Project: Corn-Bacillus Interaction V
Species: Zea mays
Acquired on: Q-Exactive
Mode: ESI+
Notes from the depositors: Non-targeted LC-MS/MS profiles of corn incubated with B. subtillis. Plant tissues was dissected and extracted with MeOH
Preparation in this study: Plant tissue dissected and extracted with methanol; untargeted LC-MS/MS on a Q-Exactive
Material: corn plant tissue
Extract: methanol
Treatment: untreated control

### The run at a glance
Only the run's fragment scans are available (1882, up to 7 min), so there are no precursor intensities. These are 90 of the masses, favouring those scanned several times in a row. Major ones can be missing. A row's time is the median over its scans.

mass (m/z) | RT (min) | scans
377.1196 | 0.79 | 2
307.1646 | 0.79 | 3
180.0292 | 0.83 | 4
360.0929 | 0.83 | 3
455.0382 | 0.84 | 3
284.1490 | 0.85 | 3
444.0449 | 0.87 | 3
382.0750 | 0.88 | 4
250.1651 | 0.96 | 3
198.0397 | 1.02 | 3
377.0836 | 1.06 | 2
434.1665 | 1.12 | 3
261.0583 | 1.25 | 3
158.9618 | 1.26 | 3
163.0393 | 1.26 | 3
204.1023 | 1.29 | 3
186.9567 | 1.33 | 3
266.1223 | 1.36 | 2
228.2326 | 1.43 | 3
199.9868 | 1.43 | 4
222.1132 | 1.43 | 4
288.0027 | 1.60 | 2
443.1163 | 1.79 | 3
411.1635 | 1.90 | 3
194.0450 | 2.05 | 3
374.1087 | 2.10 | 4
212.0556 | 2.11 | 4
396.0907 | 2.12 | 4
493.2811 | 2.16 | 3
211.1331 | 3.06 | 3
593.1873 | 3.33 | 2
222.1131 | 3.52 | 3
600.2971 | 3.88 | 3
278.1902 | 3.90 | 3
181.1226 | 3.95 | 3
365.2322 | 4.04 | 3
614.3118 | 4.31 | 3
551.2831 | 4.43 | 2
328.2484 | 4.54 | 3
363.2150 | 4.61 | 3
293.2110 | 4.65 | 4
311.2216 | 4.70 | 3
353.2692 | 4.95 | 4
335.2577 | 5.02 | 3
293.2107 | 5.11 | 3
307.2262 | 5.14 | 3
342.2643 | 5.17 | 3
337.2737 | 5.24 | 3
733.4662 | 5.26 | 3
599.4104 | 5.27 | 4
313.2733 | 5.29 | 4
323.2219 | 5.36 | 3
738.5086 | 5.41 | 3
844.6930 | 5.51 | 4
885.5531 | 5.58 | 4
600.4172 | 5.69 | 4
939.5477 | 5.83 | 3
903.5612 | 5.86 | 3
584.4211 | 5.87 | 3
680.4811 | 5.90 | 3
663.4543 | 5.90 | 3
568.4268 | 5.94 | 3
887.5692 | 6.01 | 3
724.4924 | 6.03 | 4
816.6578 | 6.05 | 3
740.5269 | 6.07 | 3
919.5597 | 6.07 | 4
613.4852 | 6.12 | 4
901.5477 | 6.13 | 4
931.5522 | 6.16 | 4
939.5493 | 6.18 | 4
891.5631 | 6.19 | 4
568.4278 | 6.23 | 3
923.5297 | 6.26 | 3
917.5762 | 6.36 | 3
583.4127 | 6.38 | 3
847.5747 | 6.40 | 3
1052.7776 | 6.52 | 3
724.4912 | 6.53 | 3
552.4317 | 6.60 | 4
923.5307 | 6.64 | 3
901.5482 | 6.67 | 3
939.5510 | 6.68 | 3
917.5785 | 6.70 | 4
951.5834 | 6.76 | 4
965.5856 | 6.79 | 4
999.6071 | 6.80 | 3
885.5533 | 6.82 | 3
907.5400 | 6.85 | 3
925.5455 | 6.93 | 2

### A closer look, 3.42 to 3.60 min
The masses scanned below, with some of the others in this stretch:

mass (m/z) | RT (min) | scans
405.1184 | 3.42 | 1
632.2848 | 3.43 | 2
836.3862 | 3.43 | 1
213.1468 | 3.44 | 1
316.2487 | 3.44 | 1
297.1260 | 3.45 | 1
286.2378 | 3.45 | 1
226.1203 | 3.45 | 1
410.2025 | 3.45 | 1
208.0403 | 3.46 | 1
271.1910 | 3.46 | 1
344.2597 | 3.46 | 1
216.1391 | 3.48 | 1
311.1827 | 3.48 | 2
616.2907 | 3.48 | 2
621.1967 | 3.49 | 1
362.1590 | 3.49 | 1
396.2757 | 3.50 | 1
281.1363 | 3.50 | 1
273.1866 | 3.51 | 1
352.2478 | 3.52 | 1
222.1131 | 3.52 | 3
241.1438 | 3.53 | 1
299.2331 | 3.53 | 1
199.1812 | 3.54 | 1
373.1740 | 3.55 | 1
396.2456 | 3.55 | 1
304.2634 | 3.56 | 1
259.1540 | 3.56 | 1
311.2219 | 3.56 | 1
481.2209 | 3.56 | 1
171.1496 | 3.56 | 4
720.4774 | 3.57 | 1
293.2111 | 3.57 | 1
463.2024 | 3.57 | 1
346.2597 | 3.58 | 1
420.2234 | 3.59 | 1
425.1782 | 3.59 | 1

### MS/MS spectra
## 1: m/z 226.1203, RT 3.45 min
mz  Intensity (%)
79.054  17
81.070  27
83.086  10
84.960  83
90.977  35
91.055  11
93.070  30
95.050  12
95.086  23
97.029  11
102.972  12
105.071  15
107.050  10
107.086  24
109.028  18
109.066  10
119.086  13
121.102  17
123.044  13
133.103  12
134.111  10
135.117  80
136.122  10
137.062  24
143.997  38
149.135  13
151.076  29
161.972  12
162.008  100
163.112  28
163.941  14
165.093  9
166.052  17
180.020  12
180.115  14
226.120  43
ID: Neutral losses: CH2O2 to 180.115. Small ions: 135.117 C10H15+, 123.044 C7H7O2+, 121.102 C9H13+, 119.086 C9H11+, 109.028 C6H5O2+, 107.086 C8H11+, 95.086 C7H11+, 93.070 C7H9+, 91.055 C7H7+, 81.070 C6H9+, 79.054 C6H7+. Formula: undetermined. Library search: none.

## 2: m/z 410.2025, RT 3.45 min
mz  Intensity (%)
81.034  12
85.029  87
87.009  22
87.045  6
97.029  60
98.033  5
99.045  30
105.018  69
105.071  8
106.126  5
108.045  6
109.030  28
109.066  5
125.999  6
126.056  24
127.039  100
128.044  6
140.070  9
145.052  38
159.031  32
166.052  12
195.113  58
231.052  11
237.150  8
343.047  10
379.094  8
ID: Ion formula C17H32NO10+; adduct and structure open. This scan alone may not settle the call. (p = 0.97).
Peaks: 81.034: C5H5O+ | 85.029: C4H5O2+ | 87.009: C3H3O3+ | 87.045: C4H7O2+ | 97.029: C5H5O2+ | 105.018: C3H5O4+ | 127.039: C6H7O3+ | 159.031: C9H5NO2+•

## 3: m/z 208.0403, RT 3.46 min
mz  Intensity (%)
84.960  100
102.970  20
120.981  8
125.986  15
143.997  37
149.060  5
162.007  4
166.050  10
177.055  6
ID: Reads as calcium adduct ion (CaC7H10N3O2+). (p = 0.80)

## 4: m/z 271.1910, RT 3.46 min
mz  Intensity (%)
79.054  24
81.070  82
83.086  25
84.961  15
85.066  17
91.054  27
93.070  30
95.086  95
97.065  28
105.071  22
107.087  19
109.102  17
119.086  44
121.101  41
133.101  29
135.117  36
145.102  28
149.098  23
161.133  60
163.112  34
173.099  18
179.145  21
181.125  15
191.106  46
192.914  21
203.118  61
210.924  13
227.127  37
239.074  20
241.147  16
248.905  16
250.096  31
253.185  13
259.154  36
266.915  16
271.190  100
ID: Ion formula C15H27O4+; adduct and structure open. This scan alone may not settle the call. (p = 0.94).
Peaks: 79.054: C6H7+ (C9H20O4 lost) | 81.070: C6H9+ (C9H18O4 lost) | 83.086: C6H11+ (C9H16O4 lost) | 85.066: C5H9O+ (C10H18O3 lost) | 91.054: C7H7+ | 93.070: C7H9+ (C8H18O4 lost) | 95.086: C7H11+ (C8H16O4 lost) | 97.065: C6H9O+ (C9H18O3 lost) | 105.071: C8H9+ | 119.086: C9H11+ | 121.101: C9H13+ (C6H14O4 lost) | 133.101: C10H13+ | 135.117: C10H15+ (C5H12O4 lost) | 145.102: C11H13+ | 161.133: C12H17+ | 191.106: C12H15O2+ | 227.127: C12H19O4+ (C3H8 lost) | 271.190: precursor

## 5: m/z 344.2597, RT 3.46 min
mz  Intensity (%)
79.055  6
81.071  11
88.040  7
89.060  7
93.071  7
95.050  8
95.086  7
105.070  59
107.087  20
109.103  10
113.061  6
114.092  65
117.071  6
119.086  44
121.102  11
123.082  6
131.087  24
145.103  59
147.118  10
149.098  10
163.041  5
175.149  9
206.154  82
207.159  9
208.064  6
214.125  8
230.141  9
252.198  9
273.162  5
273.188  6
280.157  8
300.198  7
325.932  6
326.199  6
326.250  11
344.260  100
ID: Ion formula probably C22H34NO2+. (p = 0.79).
Peaks: 79.055: C6H7+ | 81.071: C6H9+ | 88.040: C3H6NO2+ | 93.071: C7H9+ | 95.050: C6H7O+ | 95.086: C7H11+ | 105.070: C8H9+ | 107.087: C8H11+ | 114.092: C6H12NO+ | 119.086: C9H11+ | 206.154: C13H20NO+ (C9H14O lost) | 344.260: precursor

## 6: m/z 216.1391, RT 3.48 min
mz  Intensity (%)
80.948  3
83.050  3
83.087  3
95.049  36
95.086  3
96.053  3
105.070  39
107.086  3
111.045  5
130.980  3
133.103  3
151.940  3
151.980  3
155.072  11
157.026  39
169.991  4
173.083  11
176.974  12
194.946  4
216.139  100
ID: Ion formula probably C14H18NO+. (p = 0.69).
Peaks: 83.050: C5H7O+ (C9H11N lost) | 95.049: C6H7O+ (C8H11N lost) | 95.086: C7H11+ (C7H7NO lost) | 105.070: C8H9+ (C6H9NO lost) | 107.086: C8H11+ (C6H7NO lost) | 173.083: C11H11NO+• | 216.139: precursor

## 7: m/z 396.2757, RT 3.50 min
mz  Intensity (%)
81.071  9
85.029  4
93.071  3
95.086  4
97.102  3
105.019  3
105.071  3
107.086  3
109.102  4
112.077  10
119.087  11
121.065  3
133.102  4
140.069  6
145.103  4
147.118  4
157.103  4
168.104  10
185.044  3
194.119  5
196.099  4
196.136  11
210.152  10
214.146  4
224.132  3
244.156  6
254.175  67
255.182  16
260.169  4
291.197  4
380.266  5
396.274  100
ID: Ion formula probably C22H38NO5+. (p = 0.75).
Peaks: 81.071: C6H9+ | 85.029: C4H5O2+ | 93.071: C7H9+ | 95.086: C7H11+ | 97.102: C7H13+ | 105.019: C3H5O4+ | 105.071: C8H9+ | 107.086: C8H11+ | 109.102: C8H13+ | 121.065: C8H9O+ | 185.044: C8H9O5+ | 244.156: C12H22NO4+ (C10H16O lost) | 254.175: C14H24NO3+ (C8H14O2 lost) | 291.197: C18H27O3+ (C4H11NO2 lost) | 396.274: precursor
Candidates for C22H34O5 [M+NH4]+, with the chance of each: 0.10 Pleuromutilin, C=CC1(C)CC(OC(=O)CO)C2(C)C(C)CCC3(CCC(=O)C32)C(C)C1O | 0.90 something else

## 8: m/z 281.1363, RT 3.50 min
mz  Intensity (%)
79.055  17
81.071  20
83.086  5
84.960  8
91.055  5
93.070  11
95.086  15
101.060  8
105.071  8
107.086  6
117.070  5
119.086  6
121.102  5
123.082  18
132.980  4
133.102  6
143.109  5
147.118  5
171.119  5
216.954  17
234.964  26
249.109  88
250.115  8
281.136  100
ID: C13H22NaO5+; most likely C13H22O5 as [M+Na]+. No structure assigned. (p = 0.89).
Peaks: 79.055: C6H7+ | 81.071: C6H9+ | 83.086: C6H11+ (C7H11NaO5 lost) | 91.055: C7H7+ | 93.070: C7H9+ (C6H13NaO5 lost) | 95.086: C7H11+ (C6H11NaO5 lost) | 101.060: C5H9O2+ (C8H13NaO3 lost) | 105.071: C8H9+ | 107.086: C8H11+ (C5H11NaO5 lost) | 117.070: C9H9+ | 119.086: C9H11+ | 121.102: C9H13+ (C4H9NaO5 lost) | 133.102: C10H13+ | 249.109: C12H18NaO4+ (CH4O lost) | 281.136: precursor

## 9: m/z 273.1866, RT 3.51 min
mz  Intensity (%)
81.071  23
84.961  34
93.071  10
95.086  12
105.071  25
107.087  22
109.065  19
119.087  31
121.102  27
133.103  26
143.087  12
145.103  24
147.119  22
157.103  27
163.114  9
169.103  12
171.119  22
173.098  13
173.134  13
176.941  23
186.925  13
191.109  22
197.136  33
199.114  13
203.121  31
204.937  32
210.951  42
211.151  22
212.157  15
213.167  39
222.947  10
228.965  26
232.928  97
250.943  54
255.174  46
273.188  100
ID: Small ions: 109.065 C7H9O+, 95.086 C7H11+, 93.071 C7H9+, 81.071 C6H9+. Formula: undetermined. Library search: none.

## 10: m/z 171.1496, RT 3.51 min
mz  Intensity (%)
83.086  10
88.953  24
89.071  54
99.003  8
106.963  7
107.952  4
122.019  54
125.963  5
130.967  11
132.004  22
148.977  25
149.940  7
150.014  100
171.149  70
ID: Ion formula probably C9H19N2O+. The call may need more than this one scan. Much of the strong signal is not assigned to this ion.

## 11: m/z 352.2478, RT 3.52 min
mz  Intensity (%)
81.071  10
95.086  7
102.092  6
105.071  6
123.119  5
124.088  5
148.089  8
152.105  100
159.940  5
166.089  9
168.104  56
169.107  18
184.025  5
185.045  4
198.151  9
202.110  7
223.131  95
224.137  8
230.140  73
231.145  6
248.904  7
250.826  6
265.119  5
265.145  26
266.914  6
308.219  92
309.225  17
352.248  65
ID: Ion formula C20H34NO4+; adduct and structure open. This scan alone may not settle the call. Much of the strong signal is not assigned to this ion.

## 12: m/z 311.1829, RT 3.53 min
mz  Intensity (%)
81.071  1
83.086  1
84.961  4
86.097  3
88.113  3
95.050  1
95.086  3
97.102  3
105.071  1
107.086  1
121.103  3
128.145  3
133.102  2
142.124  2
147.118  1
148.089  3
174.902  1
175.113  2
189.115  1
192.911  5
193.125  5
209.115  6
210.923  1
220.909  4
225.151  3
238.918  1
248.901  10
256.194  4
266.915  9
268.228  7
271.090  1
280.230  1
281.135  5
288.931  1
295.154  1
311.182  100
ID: Small ions: 133.102 C10H13+, 107.086 C8H11+, 105.071 C8H9+, 97.102 C7H13+, 95.086 C7H11+, 95.050 C6H7O+, 88.113 C5H14N+, 86.097 C5H12N+, 83.086 C6H11+, 81.071 C6H9+. Often a marker: 86.097 (leucine or isoleucine immonium); isomers are possible. Formula: undetermined. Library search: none.

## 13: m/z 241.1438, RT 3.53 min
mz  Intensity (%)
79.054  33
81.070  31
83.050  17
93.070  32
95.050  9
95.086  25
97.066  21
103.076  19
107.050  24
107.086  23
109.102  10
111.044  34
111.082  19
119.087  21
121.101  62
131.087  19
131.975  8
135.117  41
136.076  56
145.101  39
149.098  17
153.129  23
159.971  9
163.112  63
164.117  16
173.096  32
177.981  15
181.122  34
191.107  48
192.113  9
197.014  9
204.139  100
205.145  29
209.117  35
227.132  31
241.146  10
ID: C13H21O4+; most likely C13H20O4 as [M+H]+. No structure assigned. (p = 0.91).
Peaks: 79.054: C6H7+ (C7H14O4 lost) | 81.070: C6H9+ (C7H12O4 lost) | 83.050: C5H7O+ (C8H14O3 lost) | 93.070: C7H9+ (C6H12O4 lost) | 95.050: C6H7O+ (C7H14O3 lost) | 95.086: C7H11+ (C6H10O4 lost) | 97.066: C6H9O+ (C7H12O3 lost) | 103.076: C5H11O2+ (C8H10O2 lost) | 107.050: C7H7O+ (C6H14O3 lost) | 107.086: C8H11+ (C5H10O4 lost) | 109.102: C8H13+ (C5H8O4 lost) | 111.044: C6H7O2+ (C7H14O2 lost) | 121.101: C9H13+ (C4H8O4 lost) | 135.117: C10H15+ (C3H6O4 lost) | 145.101: C11H13+ | 163.112: C11H15O+ (C2H6O3 lost) | 173.096: C12H13O+ | 181.122: C11H17O2+ (C2H4O2 lost) | 191.107: C12H15O2+ | 209.117: C12H17O3+ (CH4O lost) | 241.146: precursor

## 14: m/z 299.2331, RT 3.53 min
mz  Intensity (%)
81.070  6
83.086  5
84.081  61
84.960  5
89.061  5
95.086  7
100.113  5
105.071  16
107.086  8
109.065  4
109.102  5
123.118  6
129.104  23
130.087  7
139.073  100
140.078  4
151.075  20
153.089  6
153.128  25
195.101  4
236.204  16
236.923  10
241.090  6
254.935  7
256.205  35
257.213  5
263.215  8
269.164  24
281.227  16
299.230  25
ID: Ion formula probably C16H31N2O3+. Much of the strong signal is not assigned to this ion.

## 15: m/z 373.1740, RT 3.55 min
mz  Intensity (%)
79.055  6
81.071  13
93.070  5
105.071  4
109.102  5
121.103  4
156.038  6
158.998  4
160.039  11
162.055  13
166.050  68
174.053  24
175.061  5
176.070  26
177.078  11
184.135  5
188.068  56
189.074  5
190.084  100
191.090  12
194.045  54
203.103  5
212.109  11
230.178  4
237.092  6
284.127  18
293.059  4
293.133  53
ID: Small ions: 109.102 C8H13+, 79.055 C6H7+. Formula: undetermined. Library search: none.

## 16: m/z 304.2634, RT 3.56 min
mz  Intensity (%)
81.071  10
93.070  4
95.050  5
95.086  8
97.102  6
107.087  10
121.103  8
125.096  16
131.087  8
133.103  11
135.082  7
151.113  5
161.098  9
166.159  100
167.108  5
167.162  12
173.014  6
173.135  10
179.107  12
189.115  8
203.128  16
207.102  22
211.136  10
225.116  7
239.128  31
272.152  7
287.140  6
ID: Ion formula probably C20H34NO+. (p = 0.63).
Peaks: 81.071: C6H9+ | 93.070: C7H9+ | 95.050: C6H7O+ | 95.086: C7H11+ | 97.102: C7H13+ | 107.087: C8H11+ (C12H23NO lost) | 125.096: C8H13O+ (C12H21N lost) | 166.159: C11H20N+ (C9H14O lost)

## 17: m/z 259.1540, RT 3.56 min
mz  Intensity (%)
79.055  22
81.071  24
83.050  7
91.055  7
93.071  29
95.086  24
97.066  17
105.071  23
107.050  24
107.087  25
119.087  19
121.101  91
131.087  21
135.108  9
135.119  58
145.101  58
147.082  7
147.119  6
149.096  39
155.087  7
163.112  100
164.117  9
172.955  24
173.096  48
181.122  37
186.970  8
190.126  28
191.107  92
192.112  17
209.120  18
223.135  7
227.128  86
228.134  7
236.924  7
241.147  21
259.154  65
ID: Comes out with scan 8, and together they fit one molecule, C13H22O5, as [M+Na]+ there and [M+H]+ here. That would make the ion C13H23O5+.
Peaks: 79.055: C6H7+ (C7H16O5 lost) | 81.071: C6H9+ (C7H14O5 lost) | 83.050: C5H7O+ (C8H16O4 lost) | 91.055: C7H7+ | 93.071: C7H9+ (C6H14O5 lost) | 95.086: C7H11+ (C6H12O5 lost) | 97.066: C6H9O+ (C7H14O4 lost) | 105.071: C8H9+ | 107.087: C8H11+ (C5H12O5 lost) | 121.101: C9H13+ (C4H10O5 lost) | 145.101: C11H13+ | 149.096: C10H13O+ | 163.112: C11H15O+ | 173.096: C12H13O+ | 181.122: C11H17O2+ (C2H6O3 lost) | 191.107: C12H15O2+ | 227.128: C12H19O4+ (CH4O lost) | 259.154: precursor

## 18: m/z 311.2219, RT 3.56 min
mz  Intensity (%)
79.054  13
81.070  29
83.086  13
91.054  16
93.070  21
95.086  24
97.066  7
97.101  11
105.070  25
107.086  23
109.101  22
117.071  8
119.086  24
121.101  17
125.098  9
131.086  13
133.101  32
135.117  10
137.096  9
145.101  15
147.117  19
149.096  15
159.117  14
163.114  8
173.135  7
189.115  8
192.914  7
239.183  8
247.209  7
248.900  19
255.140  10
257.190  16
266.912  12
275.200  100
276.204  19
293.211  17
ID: Ion formula C18H31O4+; adduct and structure open. (p = 1.00). Likely class: Fatty Acyls.
Peaks: 79.054: C6H7+ | 81.070: C6H9+ | 83.086: C6H11+ | 91.054: C7H7+ | 93.070: C7H9+ | 95.086: C7H11+ | 97.101: C7H13+ | 105.070: C8H9+ | 107.086: C8H11+ | 109.101: C8H13+ | 119.086: C9H11+ (C9H20O4 lost) | 121.101: C9H13+ (C9H18O4 lost) | 131.086: C10H11+ | 133.101: C10H13+ (C8H18O4 lost) | 135.117: C10H15+ (C8H16O4 lost) | 137.096: C9H13O+ (C9H18O3 lost) | 145.101: C11H13+ | 147.117: C11H15+ (C7H16O4 lost) | 149.096: C10H13O+ (C8H18O3 lost) | 159.117: C12H15+ | 257.190: C18H25O+ (3 H2O lost) | 275.200: C18H27O2+ (2 H2O lost) | 293.211: C18H29O3+ (H2O lost)

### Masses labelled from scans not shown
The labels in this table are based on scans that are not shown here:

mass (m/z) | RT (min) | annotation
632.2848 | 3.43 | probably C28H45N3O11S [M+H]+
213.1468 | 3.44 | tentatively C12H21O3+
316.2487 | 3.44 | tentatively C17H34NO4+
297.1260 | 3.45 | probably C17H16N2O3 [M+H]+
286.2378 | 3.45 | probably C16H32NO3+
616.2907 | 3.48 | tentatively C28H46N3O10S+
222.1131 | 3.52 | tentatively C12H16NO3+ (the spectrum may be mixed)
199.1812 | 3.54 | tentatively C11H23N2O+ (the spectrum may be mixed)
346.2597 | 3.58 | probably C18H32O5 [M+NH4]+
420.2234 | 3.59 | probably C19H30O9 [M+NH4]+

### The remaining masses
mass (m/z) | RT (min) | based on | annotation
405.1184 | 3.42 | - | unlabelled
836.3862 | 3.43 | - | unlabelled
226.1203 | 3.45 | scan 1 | unlabelled
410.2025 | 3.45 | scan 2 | probably C17H32NO10+
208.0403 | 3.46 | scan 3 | probably a calcium adduct ion
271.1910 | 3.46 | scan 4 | probably C15H27O4+
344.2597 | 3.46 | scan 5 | tentatively C22H34NO2+
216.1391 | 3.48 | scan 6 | tentatively C14H18NO+
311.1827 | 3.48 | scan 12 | unlabelled
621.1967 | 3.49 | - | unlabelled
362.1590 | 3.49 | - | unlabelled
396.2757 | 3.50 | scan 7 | tentatively C22H38NO5+
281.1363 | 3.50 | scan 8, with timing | probably [M+Na]+ of the molecule that gives 259.1540 (C13H22O5)
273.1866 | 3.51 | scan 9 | unlabelled
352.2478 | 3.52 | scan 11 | probably C20H34NO4+ (the spectrum may be mixed)
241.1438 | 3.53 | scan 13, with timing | probably [M+H-H2O]+ of the molecule that gives 259.1540 (C13H22O5)
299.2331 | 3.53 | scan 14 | tentatively C16H31N2O3+ (the spectrum may be mixed)
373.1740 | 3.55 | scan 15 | unlabelled
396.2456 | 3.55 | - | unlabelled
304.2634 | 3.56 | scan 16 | tentatively C20H34NO+
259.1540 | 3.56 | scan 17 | probably C13H22O5 [M+H]+
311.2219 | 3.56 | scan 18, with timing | probably [M+H-H2O]+ of the molecule that gives 346.2597 (C18H32O5)
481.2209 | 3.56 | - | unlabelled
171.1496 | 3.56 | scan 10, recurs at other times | tentatively C9H19N2O+ (the spectrum may be mixed) (perhaps background, or a peak's tail)
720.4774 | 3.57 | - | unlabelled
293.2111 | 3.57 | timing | probably [M+H-2H2O]+ of the molecule that gives 346.2597 (C18H32O5)
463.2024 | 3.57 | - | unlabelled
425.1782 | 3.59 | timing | probably [M+Na]+ of the molecule that gives 420.2234 (C19H30O9)

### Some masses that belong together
- At 3.56 min, 3 masses probably come from one molecule, C13H22O5: 259.1540 [M+H]+, 281.1363 [M+Na]+ and 241.1438 [M+H-H2O]+.
- At 3.58 min, 3 masses probably come from one molecule, C18H32O5: 346.2597 [M+NH4]+, 311.2219 [M+H-H2O]+ and 293.2111 [M+H-2H2O]+.
- At 3.59 min, 2 masses probably come from one molecule, C19H30O9: 420.2234 [M+NH4]+ and 425.1782 [M+Na]+.